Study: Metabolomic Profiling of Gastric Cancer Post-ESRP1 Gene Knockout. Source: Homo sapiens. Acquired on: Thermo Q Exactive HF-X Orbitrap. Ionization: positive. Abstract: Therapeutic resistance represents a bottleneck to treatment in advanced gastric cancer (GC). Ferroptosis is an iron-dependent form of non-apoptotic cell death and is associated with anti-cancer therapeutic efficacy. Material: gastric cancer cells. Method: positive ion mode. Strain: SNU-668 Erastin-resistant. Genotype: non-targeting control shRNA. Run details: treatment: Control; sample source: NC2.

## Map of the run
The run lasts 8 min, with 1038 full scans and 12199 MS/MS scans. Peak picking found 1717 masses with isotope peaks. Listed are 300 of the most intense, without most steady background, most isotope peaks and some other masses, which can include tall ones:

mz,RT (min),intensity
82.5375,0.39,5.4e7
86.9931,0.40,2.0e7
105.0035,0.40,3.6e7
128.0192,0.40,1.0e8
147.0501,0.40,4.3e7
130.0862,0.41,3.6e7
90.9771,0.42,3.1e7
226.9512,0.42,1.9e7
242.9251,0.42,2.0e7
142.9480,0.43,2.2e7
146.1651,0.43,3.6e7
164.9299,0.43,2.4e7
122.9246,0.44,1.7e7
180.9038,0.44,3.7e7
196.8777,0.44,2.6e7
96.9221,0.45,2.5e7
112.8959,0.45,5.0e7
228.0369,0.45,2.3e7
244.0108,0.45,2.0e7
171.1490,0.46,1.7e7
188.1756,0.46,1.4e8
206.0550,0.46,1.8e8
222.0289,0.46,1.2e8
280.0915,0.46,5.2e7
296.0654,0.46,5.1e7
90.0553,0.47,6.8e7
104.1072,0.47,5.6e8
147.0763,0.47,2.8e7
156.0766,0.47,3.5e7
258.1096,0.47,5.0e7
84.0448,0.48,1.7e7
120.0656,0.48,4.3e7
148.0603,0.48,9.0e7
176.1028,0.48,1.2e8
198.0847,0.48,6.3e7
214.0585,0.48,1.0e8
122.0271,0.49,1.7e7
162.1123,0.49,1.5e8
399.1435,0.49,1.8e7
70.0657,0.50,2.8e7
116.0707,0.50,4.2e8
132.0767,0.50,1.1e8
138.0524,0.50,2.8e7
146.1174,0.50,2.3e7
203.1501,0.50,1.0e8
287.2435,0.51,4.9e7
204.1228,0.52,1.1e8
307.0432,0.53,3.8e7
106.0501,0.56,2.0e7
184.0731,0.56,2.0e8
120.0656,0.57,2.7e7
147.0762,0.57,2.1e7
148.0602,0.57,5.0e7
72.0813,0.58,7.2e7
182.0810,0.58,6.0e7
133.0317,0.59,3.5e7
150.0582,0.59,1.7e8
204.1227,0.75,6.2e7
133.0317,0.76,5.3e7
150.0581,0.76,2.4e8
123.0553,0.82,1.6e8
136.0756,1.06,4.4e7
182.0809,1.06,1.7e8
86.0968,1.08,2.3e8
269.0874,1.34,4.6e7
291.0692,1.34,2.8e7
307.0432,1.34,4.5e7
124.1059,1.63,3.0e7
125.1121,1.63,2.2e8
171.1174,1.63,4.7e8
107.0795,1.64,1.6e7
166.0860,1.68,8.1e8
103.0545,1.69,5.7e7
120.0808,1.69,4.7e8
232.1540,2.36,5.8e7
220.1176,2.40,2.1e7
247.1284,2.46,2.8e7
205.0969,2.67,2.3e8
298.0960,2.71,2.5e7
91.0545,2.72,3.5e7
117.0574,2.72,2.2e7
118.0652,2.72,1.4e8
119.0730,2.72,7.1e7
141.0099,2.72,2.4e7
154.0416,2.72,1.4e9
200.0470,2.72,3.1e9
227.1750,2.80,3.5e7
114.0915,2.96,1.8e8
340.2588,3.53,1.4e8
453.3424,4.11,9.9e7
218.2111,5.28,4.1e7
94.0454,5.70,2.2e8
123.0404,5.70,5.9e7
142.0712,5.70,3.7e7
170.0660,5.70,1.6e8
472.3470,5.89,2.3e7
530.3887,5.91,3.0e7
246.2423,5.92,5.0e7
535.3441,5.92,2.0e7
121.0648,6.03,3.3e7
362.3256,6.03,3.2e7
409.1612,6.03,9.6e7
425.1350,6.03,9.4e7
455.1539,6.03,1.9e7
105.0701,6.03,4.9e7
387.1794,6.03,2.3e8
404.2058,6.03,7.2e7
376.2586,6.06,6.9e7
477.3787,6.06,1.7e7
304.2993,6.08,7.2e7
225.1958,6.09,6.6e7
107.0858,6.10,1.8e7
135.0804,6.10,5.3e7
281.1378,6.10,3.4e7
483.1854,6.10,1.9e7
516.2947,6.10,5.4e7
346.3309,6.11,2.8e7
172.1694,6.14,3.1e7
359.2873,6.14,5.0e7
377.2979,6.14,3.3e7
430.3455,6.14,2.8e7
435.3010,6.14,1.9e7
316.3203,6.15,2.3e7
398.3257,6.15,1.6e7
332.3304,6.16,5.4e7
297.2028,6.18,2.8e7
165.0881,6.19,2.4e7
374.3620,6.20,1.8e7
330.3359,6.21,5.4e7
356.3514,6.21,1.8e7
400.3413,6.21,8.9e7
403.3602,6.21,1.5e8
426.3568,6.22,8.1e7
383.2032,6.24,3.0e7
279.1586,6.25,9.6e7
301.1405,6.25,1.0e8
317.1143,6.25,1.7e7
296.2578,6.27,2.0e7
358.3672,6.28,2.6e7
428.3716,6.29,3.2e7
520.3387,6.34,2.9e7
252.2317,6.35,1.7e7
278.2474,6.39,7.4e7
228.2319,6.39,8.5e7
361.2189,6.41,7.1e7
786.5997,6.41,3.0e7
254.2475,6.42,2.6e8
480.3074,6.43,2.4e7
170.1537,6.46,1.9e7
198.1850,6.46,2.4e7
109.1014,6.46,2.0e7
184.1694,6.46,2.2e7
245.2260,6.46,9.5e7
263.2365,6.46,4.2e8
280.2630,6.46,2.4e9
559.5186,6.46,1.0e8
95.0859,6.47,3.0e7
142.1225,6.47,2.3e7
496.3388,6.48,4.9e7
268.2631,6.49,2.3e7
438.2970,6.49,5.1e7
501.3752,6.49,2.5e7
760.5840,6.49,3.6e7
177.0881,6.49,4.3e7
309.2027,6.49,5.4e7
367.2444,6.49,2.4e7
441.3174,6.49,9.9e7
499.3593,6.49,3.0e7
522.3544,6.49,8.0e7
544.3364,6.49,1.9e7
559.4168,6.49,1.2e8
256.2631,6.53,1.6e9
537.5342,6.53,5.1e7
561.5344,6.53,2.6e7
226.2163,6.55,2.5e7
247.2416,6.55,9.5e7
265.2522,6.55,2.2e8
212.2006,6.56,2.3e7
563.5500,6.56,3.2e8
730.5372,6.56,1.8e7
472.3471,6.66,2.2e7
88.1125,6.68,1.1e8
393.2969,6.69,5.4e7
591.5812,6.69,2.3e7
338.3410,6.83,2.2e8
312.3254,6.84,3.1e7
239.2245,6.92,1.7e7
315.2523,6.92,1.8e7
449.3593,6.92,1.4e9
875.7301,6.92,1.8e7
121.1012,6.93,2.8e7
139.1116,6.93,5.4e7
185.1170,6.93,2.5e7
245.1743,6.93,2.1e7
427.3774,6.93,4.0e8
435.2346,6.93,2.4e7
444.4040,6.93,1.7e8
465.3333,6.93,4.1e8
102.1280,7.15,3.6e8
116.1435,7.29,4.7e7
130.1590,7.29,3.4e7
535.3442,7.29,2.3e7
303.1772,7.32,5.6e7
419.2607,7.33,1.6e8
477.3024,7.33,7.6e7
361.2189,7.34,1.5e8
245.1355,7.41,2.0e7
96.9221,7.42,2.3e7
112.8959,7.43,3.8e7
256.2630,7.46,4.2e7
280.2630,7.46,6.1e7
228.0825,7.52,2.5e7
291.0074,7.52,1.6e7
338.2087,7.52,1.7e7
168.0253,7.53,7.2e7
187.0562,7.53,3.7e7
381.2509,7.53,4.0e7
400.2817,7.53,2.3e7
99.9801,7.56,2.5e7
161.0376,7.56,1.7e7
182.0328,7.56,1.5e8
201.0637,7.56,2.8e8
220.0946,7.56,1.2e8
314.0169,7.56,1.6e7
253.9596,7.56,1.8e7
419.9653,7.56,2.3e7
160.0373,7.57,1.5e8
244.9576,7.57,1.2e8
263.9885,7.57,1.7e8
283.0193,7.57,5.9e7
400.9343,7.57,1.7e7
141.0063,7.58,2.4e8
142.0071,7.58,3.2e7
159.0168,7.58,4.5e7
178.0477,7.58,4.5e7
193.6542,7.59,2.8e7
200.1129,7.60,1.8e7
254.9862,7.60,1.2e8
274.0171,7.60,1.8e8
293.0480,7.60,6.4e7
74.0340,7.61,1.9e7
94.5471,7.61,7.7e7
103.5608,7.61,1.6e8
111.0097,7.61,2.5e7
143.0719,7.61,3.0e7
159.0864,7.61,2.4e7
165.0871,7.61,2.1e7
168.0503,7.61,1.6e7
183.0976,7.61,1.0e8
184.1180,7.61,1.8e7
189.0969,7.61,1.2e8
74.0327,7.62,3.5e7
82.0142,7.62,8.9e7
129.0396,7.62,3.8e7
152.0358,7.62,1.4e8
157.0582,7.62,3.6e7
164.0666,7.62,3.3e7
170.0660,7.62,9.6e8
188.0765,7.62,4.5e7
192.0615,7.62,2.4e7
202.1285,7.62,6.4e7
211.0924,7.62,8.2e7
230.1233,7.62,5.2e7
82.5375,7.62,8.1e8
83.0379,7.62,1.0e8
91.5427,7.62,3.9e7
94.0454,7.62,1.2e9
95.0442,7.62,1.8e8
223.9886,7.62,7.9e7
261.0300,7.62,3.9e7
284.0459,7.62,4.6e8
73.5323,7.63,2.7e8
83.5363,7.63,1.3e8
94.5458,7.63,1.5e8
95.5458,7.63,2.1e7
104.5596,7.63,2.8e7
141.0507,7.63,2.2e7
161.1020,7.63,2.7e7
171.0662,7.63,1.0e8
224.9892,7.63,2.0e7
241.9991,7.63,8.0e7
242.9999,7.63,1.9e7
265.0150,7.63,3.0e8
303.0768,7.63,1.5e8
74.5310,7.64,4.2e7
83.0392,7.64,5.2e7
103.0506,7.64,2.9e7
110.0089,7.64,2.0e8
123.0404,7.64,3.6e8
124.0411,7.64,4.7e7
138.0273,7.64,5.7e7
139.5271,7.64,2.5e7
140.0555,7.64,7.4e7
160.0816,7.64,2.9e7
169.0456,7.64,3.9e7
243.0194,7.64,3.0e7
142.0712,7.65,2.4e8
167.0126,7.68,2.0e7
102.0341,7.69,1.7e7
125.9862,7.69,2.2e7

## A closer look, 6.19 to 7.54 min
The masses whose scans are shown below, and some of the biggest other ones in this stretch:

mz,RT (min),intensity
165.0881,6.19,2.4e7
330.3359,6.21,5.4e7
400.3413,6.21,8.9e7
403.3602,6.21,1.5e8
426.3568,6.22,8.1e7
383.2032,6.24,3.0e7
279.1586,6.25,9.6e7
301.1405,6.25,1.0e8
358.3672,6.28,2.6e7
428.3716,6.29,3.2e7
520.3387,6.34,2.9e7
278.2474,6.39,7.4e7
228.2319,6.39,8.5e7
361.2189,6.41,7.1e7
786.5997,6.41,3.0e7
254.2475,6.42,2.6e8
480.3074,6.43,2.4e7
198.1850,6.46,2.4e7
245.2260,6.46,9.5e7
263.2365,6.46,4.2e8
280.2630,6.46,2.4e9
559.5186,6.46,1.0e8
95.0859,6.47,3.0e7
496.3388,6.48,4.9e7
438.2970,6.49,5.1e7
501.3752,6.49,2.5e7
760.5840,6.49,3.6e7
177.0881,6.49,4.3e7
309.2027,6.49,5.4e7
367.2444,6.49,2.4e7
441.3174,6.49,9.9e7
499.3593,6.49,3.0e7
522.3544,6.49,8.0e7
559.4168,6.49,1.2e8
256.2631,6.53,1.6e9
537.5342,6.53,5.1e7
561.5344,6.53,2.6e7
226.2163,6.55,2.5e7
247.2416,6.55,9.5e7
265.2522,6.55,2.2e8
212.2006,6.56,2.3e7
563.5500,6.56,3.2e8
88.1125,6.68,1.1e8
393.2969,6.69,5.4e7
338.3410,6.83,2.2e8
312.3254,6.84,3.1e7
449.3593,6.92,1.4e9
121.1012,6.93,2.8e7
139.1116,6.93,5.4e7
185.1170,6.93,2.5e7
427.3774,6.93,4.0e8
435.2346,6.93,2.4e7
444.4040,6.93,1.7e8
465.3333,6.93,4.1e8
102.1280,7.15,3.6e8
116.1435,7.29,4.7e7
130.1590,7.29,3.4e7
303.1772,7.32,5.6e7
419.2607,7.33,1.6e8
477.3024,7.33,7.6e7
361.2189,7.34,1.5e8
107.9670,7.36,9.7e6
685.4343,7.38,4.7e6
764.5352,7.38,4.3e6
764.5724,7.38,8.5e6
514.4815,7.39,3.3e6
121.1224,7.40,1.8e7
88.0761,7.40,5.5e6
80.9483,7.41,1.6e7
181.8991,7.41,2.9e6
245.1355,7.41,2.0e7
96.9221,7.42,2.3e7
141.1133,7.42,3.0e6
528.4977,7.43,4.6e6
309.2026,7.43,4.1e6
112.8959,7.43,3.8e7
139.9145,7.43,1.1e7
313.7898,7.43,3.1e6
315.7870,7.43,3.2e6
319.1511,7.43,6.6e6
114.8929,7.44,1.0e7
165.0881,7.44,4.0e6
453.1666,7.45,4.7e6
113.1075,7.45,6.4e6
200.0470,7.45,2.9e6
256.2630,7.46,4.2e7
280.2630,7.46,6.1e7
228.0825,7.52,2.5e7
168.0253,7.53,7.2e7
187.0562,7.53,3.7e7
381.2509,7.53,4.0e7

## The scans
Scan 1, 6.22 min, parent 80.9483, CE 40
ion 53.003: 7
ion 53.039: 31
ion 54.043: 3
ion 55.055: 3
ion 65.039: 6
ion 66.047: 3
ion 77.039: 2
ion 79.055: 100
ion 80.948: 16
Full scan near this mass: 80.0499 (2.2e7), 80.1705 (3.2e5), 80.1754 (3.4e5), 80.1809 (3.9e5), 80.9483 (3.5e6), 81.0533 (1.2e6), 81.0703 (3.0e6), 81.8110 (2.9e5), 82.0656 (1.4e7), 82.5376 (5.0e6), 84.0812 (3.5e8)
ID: Unknown. The spectrum may be mixed.

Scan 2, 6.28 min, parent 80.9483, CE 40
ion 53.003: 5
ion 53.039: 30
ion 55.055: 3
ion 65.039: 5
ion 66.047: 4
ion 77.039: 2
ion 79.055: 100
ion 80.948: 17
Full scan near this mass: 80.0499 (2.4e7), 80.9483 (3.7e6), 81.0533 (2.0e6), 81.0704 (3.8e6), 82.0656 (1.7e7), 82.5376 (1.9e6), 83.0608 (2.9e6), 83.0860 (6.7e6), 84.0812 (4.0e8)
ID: Not annotated. The spectrum may be mixed.

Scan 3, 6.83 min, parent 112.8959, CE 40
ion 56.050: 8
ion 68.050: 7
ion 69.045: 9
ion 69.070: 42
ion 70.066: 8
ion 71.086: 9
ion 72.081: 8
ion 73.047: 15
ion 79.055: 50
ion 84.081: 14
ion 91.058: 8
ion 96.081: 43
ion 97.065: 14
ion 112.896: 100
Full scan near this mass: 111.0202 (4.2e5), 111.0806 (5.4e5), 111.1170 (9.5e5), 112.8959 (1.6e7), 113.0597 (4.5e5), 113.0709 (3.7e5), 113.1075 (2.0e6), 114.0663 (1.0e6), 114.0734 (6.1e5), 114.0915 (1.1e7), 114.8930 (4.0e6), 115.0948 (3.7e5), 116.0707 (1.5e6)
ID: No annotation.

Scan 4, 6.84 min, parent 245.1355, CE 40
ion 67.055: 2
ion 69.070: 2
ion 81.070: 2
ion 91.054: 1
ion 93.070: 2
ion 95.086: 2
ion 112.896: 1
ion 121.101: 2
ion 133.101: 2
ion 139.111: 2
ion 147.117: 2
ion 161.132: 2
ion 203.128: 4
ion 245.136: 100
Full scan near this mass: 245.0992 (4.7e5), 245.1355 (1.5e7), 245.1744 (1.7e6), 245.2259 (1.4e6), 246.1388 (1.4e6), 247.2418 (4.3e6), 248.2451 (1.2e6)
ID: Low-mass fragments fit 147.117 C11H15+, 133.101 C10H13+, 121.101 C9H13+, 95.086 C7H11+, 93.070 C7H9+, 91.054 C7H7+, 81.070 C6H9+, 69.070 C5H9+, 67.055 C5H7+. Ranked ion formulas (unconfirmed): C10H22NaO5+ 0.23.

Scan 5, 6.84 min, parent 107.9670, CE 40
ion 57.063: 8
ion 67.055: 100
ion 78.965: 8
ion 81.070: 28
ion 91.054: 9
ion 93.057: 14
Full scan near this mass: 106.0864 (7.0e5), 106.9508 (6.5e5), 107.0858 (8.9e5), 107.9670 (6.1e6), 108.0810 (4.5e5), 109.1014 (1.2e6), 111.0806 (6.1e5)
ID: Not annotated.

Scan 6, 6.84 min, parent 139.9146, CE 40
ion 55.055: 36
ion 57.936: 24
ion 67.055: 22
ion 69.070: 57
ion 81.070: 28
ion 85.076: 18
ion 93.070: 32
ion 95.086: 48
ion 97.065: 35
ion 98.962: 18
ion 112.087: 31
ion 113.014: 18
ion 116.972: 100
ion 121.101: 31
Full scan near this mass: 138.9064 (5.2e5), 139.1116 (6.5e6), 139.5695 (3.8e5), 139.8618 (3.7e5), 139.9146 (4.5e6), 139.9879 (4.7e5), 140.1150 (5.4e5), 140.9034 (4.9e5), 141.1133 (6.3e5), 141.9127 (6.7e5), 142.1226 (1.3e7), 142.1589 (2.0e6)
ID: No confident match or formula.

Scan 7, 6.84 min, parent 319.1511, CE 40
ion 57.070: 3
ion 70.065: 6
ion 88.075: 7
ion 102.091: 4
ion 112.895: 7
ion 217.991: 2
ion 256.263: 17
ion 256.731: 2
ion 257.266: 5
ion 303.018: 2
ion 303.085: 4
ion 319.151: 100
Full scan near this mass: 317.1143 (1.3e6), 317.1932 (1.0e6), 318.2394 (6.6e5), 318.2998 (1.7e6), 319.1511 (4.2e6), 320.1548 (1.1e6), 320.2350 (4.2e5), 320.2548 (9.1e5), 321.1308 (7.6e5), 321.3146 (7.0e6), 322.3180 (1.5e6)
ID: Low-mass fragments fit 102.091 C5H12NO+, 88.075 C4H10NO+, 70.065 C4H8N+, 57.070 C4H9+.

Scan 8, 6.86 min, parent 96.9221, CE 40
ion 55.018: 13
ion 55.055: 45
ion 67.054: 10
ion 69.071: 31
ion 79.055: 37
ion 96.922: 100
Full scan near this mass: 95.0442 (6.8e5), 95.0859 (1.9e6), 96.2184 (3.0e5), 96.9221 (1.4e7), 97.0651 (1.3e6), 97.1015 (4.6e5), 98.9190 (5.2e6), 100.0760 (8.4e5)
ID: Unassigned.

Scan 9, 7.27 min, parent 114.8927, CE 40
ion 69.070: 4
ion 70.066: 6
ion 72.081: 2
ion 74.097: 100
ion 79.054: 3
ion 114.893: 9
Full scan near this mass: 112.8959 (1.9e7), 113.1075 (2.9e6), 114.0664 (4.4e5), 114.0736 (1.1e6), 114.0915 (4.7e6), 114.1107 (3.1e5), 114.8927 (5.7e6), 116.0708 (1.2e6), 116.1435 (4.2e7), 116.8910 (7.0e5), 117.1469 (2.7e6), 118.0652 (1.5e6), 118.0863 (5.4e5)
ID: Unassigned.

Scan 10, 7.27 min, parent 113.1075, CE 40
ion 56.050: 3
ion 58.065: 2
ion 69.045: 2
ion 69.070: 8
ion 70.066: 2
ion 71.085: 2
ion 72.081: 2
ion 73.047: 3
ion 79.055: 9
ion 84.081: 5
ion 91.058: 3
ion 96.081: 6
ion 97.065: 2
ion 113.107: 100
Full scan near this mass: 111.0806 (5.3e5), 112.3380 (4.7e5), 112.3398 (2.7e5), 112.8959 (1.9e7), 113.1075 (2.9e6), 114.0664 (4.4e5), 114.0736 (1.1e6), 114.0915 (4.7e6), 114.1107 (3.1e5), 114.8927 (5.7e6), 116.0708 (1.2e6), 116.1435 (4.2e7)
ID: Ion C6H13N2+, likely [M+H]+ of C6H12N2; structure open. The spectrum may be mixed.
Peak assignments: 113.107 C6H13N2+ (precursor); 96.081 C6H10N+; 84.081 C5H10N+; 72.081 C4H10N+; 71.085 C5H11+; 70.066 C4H8N+; 69.070 C5H9+; 69.045 C3H5N2+; 58.065 C3H8N+; 56.050 C3H6N+

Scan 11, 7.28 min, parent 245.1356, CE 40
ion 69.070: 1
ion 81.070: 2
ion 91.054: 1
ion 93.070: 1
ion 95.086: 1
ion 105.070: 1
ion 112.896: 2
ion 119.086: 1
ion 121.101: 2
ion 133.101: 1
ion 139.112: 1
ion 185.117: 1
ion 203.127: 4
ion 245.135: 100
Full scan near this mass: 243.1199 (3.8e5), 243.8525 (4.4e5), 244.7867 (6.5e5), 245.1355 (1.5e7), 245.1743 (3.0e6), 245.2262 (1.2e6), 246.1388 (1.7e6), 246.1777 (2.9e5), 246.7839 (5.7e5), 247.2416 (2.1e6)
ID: Low-mass fragments fit 133.101 C10H13+, 121.101 C9H13+, 119.086 C9H11+, 105.070 C8H9+, 95.086 C7H11+, 93.070 C7H9+, 91.054 C7H7+, 81.070 C6H9+, 69.070 C5H9+.

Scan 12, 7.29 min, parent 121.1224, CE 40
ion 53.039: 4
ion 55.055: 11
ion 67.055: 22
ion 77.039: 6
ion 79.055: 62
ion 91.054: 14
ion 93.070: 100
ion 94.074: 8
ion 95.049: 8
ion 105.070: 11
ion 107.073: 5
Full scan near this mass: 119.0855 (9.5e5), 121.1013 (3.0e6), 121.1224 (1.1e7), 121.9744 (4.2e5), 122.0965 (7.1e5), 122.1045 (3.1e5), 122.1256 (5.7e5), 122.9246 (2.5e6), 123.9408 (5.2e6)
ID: Unknown.

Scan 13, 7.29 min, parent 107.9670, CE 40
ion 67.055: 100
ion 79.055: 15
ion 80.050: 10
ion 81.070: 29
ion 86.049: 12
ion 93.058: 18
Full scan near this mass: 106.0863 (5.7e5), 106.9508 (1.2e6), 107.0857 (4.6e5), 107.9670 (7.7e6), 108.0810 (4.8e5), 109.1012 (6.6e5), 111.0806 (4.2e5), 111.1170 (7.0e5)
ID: Not annotated.

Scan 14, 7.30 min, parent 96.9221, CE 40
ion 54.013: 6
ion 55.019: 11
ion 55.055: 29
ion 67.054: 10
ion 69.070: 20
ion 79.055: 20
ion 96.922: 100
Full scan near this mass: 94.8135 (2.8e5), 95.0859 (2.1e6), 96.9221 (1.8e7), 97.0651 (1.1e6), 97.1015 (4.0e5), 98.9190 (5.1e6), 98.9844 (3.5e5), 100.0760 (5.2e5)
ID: Not annotated.

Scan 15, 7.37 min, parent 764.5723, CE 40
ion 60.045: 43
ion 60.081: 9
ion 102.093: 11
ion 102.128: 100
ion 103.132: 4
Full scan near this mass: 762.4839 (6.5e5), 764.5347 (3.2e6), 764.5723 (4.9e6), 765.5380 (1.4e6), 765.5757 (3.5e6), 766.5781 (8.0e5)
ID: Low-mass fragments fit 102.128 C6H16N+, 60.081 C3H10N+, 60.045 C2H6NO+.

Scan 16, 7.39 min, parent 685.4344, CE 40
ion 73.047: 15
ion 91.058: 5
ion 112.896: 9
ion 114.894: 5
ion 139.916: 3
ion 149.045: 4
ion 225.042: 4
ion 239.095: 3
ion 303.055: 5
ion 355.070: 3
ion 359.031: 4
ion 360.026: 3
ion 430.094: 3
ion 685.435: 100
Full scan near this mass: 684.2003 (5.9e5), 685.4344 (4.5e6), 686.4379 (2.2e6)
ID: Composition C42H63NaO4P+; not identified further. This ion alone may not settle the call.

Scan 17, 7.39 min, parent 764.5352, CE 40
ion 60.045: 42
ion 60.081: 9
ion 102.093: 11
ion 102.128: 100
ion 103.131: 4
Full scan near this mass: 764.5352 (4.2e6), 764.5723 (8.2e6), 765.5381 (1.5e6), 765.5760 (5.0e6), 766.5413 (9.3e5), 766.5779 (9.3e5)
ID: Low-mass fragments fit 102.128 C6H16N+, 60.081 C3H10N+, 60.045 C2H6NO+. The spectrum may be mixed.

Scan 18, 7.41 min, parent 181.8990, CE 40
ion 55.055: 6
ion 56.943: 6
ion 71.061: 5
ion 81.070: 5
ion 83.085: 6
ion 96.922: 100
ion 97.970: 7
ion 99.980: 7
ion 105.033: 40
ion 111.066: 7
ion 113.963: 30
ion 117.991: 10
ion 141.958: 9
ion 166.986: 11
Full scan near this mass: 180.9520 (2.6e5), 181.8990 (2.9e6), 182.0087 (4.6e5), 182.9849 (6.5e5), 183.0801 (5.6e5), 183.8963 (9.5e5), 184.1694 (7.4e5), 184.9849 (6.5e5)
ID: Reads as inorganic or metal-containing ion.

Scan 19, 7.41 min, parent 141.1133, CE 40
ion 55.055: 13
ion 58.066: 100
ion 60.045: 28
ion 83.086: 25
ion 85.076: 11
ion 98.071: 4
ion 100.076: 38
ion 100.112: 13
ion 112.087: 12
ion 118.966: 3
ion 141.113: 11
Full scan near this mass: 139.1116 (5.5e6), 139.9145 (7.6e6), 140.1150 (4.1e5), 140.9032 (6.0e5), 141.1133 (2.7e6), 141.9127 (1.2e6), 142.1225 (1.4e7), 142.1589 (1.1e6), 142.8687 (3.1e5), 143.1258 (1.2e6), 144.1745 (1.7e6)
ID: Likely Methenamine, C1N2CN3CN1CN(C2)C3 (C6H12N4, [M+H]+).
Structure candidates for C6H12N4 [M+H]+, most likely first: Methenamine, C1N2CN3CN1CN(C2)C3, p=86%; something else, p=14%
Peak assignments: 141.113 C6H13N4+ (precursor); 112.087 C5H10N3+; 98.071 C4H8N3+; 85.076 C4H9N2+; 58.066 C3H8N+; 55.055 C4H7+

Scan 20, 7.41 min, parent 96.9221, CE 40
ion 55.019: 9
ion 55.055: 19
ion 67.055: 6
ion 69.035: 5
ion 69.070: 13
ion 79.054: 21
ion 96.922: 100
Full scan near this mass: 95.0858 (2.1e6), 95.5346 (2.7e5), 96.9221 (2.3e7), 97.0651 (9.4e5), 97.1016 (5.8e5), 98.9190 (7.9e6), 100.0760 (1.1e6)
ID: No confident match or formula.

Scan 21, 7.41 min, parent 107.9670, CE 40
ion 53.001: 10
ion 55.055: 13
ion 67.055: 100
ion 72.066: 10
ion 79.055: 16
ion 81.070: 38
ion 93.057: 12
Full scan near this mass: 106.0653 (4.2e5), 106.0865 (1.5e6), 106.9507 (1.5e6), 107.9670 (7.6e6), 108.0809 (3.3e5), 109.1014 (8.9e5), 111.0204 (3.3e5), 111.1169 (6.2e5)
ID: Unassigned.

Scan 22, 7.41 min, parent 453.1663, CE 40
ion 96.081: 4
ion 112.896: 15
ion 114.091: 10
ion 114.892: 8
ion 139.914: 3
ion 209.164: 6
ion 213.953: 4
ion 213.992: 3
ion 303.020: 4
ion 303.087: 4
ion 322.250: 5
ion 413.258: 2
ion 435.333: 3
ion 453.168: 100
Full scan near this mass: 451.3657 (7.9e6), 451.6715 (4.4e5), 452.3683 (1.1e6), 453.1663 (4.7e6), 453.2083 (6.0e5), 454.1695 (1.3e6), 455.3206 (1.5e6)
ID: Best ion formula, uncertain: C24H30KO6+. This ion alone may not settle the call.

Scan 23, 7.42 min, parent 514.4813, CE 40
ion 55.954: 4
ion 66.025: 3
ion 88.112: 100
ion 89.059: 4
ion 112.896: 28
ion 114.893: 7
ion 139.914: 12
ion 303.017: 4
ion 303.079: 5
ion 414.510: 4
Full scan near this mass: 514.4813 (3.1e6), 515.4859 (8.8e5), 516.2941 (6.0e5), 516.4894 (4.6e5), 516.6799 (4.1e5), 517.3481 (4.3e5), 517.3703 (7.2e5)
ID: Low-mass fragments fit 88.112 C5H14N+. Ranked ion formulas (unconfirmed): C31H64NO4+ 0.68.

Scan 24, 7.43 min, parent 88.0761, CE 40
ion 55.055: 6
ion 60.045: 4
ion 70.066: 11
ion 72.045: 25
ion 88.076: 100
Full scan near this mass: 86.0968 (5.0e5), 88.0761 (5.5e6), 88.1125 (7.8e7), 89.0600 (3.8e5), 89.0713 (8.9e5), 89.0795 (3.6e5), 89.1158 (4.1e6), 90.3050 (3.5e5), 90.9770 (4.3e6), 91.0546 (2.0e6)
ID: Ion C4H10NO+, likely [M+H]+ of C4H9NO; structure open. The spectrum may be mixed.
Structure candidates for C4H9NO [M+H]+, most likely first: Butyramide, CCCC(N)=O, p=18%; Dimethylacetamide, CC(=O)N(C)C, p=15%; Isobutyramide, CC(C)C(N)=O, p=6%; 3-aminobut-3-en-1-ol, C=C(N)CCO, p=6%; something else, p=55%
Peak assignments: 88.076 C4H10NO+ (precursor); 72.045 C3H6NO+; 70.066 C4H8N+; 60.045 C2H6NO+

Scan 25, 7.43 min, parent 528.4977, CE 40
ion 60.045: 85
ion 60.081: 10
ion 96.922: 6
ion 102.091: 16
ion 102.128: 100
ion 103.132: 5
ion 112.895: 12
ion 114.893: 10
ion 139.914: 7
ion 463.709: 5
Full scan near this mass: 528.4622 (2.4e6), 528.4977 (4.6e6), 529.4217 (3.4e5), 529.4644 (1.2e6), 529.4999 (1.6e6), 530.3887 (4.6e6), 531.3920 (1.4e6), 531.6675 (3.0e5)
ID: Low-mass fragments fit 102.128 C6H16N+, 60.081 C3H10N+, 60.045 C2H6NO+. Ranked ion formulas (unconfirmed): C32H66NO4+ 0.93.

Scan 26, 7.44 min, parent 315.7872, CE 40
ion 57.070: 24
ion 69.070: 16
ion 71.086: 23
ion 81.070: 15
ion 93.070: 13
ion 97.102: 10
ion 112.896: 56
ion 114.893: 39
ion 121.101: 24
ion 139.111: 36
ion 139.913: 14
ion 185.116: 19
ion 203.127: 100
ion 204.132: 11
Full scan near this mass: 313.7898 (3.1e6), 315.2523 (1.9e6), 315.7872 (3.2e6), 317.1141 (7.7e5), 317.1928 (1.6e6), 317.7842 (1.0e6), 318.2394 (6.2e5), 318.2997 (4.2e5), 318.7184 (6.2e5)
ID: Low-mass fragments fit 97.102 C7H13+, 93.070 C7H9+, 81.070 C6H9+, 71.086 C5H11+, 69.070 C5H9+, 57.070 C4H9+.

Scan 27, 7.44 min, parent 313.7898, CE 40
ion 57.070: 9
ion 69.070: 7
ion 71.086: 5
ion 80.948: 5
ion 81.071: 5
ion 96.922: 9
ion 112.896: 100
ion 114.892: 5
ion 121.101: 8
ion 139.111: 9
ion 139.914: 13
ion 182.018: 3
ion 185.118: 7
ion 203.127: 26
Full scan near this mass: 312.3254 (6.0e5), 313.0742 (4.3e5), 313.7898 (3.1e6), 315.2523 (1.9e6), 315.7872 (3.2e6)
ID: Low-mass fragments fit 71.086 C5H11+, 69.070 C5H9+, 57.070 C4H9+.

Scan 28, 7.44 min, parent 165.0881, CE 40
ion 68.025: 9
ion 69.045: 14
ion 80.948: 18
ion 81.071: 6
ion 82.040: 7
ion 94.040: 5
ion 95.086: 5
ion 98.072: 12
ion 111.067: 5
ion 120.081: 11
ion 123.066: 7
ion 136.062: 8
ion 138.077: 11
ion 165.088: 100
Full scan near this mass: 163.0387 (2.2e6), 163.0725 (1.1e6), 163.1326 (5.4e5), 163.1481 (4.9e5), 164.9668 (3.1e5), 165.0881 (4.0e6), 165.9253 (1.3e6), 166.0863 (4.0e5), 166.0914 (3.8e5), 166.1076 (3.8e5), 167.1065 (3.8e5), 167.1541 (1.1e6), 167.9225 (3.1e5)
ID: Best ion formula, uncertain: C6H9N6+. The call may need more than this one scan.
Peak assignments: 165.088 C6H9N6+ (precursor); 138.077 C5H8N5+; 136.062 C5H6N5+; 123.066 C5H7N4+; 111.067 C4H7N4+; 98.072 C4H8N3+; 94.040 C4H4N3+; 82.040 C3H4N3+; 69.045 C3H5N2+

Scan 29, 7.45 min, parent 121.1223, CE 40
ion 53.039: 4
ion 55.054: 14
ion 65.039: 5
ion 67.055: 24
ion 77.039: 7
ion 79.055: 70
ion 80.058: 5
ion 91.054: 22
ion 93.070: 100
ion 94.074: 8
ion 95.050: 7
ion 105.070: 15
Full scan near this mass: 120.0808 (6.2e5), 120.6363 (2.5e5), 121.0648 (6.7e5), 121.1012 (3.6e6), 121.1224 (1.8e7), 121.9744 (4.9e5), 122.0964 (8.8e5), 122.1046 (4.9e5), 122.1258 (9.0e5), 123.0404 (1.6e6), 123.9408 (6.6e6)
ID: Not annotated.

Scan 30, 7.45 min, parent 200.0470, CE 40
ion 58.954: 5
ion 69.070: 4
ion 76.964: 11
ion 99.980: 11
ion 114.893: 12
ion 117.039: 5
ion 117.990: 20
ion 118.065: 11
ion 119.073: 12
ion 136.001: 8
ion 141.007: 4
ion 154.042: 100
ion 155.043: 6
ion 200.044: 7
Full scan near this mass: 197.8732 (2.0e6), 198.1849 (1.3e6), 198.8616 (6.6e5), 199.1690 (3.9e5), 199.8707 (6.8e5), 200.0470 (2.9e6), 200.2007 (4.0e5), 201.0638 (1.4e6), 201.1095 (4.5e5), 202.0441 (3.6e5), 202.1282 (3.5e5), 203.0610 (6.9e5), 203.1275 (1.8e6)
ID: Tentatively Fenclonine, NC(Cc1ccc(Cl)cc1)C(=O)O (C9H10ClNO2, [M+H]+).
Structure candidates for C9H10ClNO2 [M+H]+, most likely first: Fenclonine, NC(Cc1ccc(Cl)cc1)C(=O)O, p=53%; 2-Chloro-phenylalanine, NC(Cc1ccccc1Cl)C(=O)O, p=7%; 3-chloro-phenylalanine, NC(Cc1cccc(Cl)c1)C(=O)O, p=5%; something else, p=35%
Peak assignments: 154.042 C8H9ClN+; 119.073 C8H9N+•; 118.065 C8H8N+; 69.070 C5H9+

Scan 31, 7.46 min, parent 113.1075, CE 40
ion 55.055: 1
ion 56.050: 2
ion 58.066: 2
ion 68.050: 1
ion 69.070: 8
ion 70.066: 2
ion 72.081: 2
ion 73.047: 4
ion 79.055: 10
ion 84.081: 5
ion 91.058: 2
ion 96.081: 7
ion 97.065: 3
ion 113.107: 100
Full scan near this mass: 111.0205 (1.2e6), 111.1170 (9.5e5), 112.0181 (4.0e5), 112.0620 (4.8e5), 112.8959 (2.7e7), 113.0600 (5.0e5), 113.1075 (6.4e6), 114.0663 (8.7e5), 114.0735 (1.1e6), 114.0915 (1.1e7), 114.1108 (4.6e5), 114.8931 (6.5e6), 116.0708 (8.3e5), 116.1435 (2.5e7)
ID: Ion C6H13N2+, likely [M+H]+ of C6H12N2; structure open. The spectrum may be mixed.
Peak assignments: 113.107 C6H13N2+ (precursor); 96.081 C6H10N+; 84.081 C5H10N+; 72.081 C4H10N+; 70.066 C4H8N+; 69.070 C5H9+; 68.050 C4H6N+; 58.066 C3H8N+; 56.050 C3H6N+; 55.055 C4H7+

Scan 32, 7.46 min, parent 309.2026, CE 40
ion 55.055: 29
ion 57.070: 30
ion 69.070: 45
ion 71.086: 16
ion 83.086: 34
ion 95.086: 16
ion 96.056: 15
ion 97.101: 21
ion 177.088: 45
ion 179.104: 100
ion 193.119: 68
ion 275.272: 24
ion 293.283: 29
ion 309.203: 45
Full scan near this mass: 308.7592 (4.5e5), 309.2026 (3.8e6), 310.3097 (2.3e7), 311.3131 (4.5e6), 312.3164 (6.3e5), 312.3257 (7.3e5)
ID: Best ion formula, uncertain: C16H30NaO4+. The call may need more than this one scan.
Peak assignments: 309.203 C16H30NaO4+ (precursor); 193.119 C10H18NaO2+; 179.104 C9H16NaO2+; 177.088 C9H14NaO2+; 97.101 C7H13+; 95.086 C7H11+; 83.086 C6H11+; 71.086 C5H11+; 69.070 C5H9+; 57.070 C4H9+; 55.055 C4H7+

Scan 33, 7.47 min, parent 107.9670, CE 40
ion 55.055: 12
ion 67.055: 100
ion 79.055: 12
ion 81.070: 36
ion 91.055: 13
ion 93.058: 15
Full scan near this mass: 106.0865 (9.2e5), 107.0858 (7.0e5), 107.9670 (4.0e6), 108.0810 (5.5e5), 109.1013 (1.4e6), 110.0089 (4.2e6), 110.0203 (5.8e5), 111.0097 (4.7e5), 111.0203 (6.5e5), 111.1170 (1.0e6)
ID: Unassigned.

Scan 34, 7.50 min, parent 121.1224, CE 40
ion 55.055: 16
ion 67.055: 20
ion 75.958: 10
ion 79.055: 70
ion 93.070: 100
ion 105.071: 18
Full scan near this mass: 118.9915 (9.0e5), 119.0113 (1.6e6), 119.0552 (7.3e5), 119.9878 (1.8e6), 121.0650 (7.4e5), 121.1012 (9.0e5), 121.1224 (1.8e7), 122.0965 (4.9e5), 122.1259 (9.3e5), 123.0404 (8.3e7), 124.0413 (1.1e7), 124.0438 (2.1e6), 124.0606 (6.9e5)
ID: No confident match or formula.

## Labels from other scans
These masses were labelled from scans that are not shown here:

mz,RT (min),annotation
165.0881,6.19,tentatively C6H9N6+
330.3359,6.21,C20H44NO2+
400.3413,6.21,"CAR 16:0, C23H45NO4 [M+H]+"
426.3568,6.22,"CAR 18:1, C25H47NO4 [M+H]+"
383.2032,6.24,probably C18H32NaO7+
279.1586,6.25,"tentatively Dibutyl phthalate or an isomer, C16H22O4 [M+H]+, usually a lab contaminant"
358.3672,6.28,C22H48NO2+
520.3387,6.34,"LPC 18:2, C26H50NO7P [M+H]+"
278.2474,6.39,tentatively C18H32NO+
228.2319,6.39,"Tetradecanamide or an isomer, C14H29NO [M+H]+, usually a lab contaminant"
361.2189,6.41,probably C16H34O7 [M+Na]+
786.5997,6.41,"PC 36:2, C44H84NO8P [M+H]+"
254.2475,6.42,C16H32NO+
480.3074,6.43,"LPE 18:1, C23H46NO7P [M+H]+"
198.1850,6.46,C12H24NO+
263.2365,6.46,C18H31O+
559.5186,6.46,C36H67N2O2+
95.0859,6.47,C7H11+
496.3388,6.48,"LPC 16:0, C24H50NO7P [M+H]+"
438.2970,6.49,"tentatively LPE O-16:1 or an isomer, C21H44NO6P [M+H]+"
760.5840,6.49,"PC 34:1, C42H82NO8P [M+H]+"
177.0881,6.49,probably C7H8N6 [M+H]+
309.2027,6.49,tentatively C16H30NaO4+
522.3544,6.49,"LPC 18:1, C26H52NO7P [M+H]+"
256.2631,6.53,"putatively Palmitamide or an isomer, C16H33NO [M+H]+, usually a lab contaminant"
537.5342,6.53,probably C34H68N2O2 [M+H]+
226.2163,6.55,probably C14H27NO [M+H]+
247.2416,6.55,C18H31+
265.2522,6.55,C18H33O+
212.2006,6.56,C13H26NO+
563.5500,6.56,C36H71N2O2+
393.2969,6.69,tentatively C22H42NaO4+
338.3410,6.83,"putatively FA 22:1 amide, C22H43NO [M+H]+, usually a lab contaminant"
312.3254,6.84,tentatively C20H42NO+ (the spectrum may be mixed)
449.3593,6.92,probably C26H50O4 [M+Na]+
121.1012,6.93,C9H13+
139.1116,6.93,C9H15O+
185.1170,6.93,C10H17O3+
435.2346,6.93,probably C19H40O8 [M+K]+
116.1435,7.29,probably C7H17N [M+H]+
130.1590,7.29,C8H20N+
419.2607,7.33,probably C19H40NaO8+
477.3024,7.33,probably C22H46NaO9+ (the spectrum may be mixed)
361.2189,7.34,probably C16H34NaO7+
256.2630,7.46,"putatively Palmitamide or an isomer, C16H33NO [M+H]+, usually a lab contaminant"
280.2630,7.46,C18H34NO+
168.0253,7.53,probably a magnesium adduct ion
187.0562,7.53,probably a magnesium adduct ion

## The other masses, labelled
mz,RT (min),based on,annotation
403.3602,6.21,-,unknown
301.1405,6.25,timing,"probably [M+Na]+ of the molecule that gives 279.1586 (tentatively Dibutyl phthalate or an isomer), usually a lab contaminant"
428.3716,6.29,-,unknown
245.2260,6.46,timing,probably [M+H-H2O]+ of the molecule that gives 263.2365 (C18H30O)
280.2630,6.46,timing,probably [M+NH4]+ of the molecule that gives 263.2365 (C18H30O)
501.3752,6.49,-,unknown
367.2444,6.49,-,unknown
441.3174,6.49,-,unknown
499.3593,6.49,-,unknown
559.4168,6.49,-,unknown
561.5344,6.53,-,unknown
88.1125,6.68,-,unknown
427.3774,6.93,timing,probably [M+H]+ of the molecule that gives 449.3593 (C26H50O4)
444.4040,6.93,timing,probably [M+NH4]+ of the molecule that gives 449.3593 (C26H50O4)
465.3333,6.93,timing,probably [M+K]+ of the molecule that gives 449.3593 (C26H50O4)
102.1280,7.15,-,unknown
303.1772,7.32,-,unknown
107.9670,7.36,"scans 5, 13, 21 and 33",unknown
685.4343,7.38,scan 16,probably C42H63NaO4P+
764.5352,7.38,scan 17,unknown
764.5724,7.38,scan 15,unknown
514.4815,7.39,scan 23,unknown
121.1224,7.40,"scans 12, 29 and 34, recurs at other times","unknown (perhaps background, or a peak's tail)"
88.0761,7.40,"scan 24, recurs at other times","probably C4H9NO [M+H]+ (the spectrum may be mixed) (perhaps background, or a peak's tail)"
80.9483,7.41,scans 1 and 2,unknown
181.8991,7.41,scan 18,probably an inorganic or metal-containing ion
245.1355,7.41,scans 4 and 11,unknown
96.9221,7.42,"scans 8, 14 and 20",unknown
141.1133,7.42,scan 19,"likely Methenamine, C6H12N4 [M+H]+, usually a lab contaminant"
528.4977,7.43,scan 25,unknown
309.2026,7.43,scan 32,tentatively C16H30NaO4+
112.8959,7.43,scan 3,unknown
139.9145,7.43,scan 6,unknown
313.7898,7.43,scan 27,unknown
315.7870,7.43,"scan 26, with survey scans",probably an isotope peak of 313.7898
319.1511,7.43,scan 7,unknown
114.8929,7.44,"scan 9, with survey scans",probably an isotope peak of 112.8959
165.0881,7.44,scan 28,tentatively C6H9N6+
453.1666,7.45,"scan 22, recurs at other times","tentatively C24H30KO6+ (perhaps background, or a peak's tail)"
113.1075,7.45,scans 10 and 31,probably C6H12N2 [M+H]+ (the spectrum may be mixed)
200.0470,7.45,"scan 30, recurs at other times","tentatively Fenclonine, C9H10ClNO2 [M+H]+, often an added standard (perhaps background, or a peak's tail)"
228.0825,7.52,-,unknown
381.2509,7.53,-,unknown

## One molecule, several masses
- At 6.25 min, 2 masses probably come from one molecule, tentatively Dibutyl phthalate or an isomer (C16H22O4), usually a lab contaminant: 279.1586 [M+H]+ and 301.1405 [M+Na]+.
- At 6.46 min, 3 masses probably come from one molecule, C18H30O: 263.2365 [M+H]+, 280.2630 [M+NH4]+ and 245.2260 [M+H-H2O]+.
- At 6.92 min, 4 masses probably come from one molecule, C26H50O4: 449.3593 [M+Na]+, 427.3774 [M+H]+, 444.4040 [M+NH4]+ and 465.3333 [M+K]+.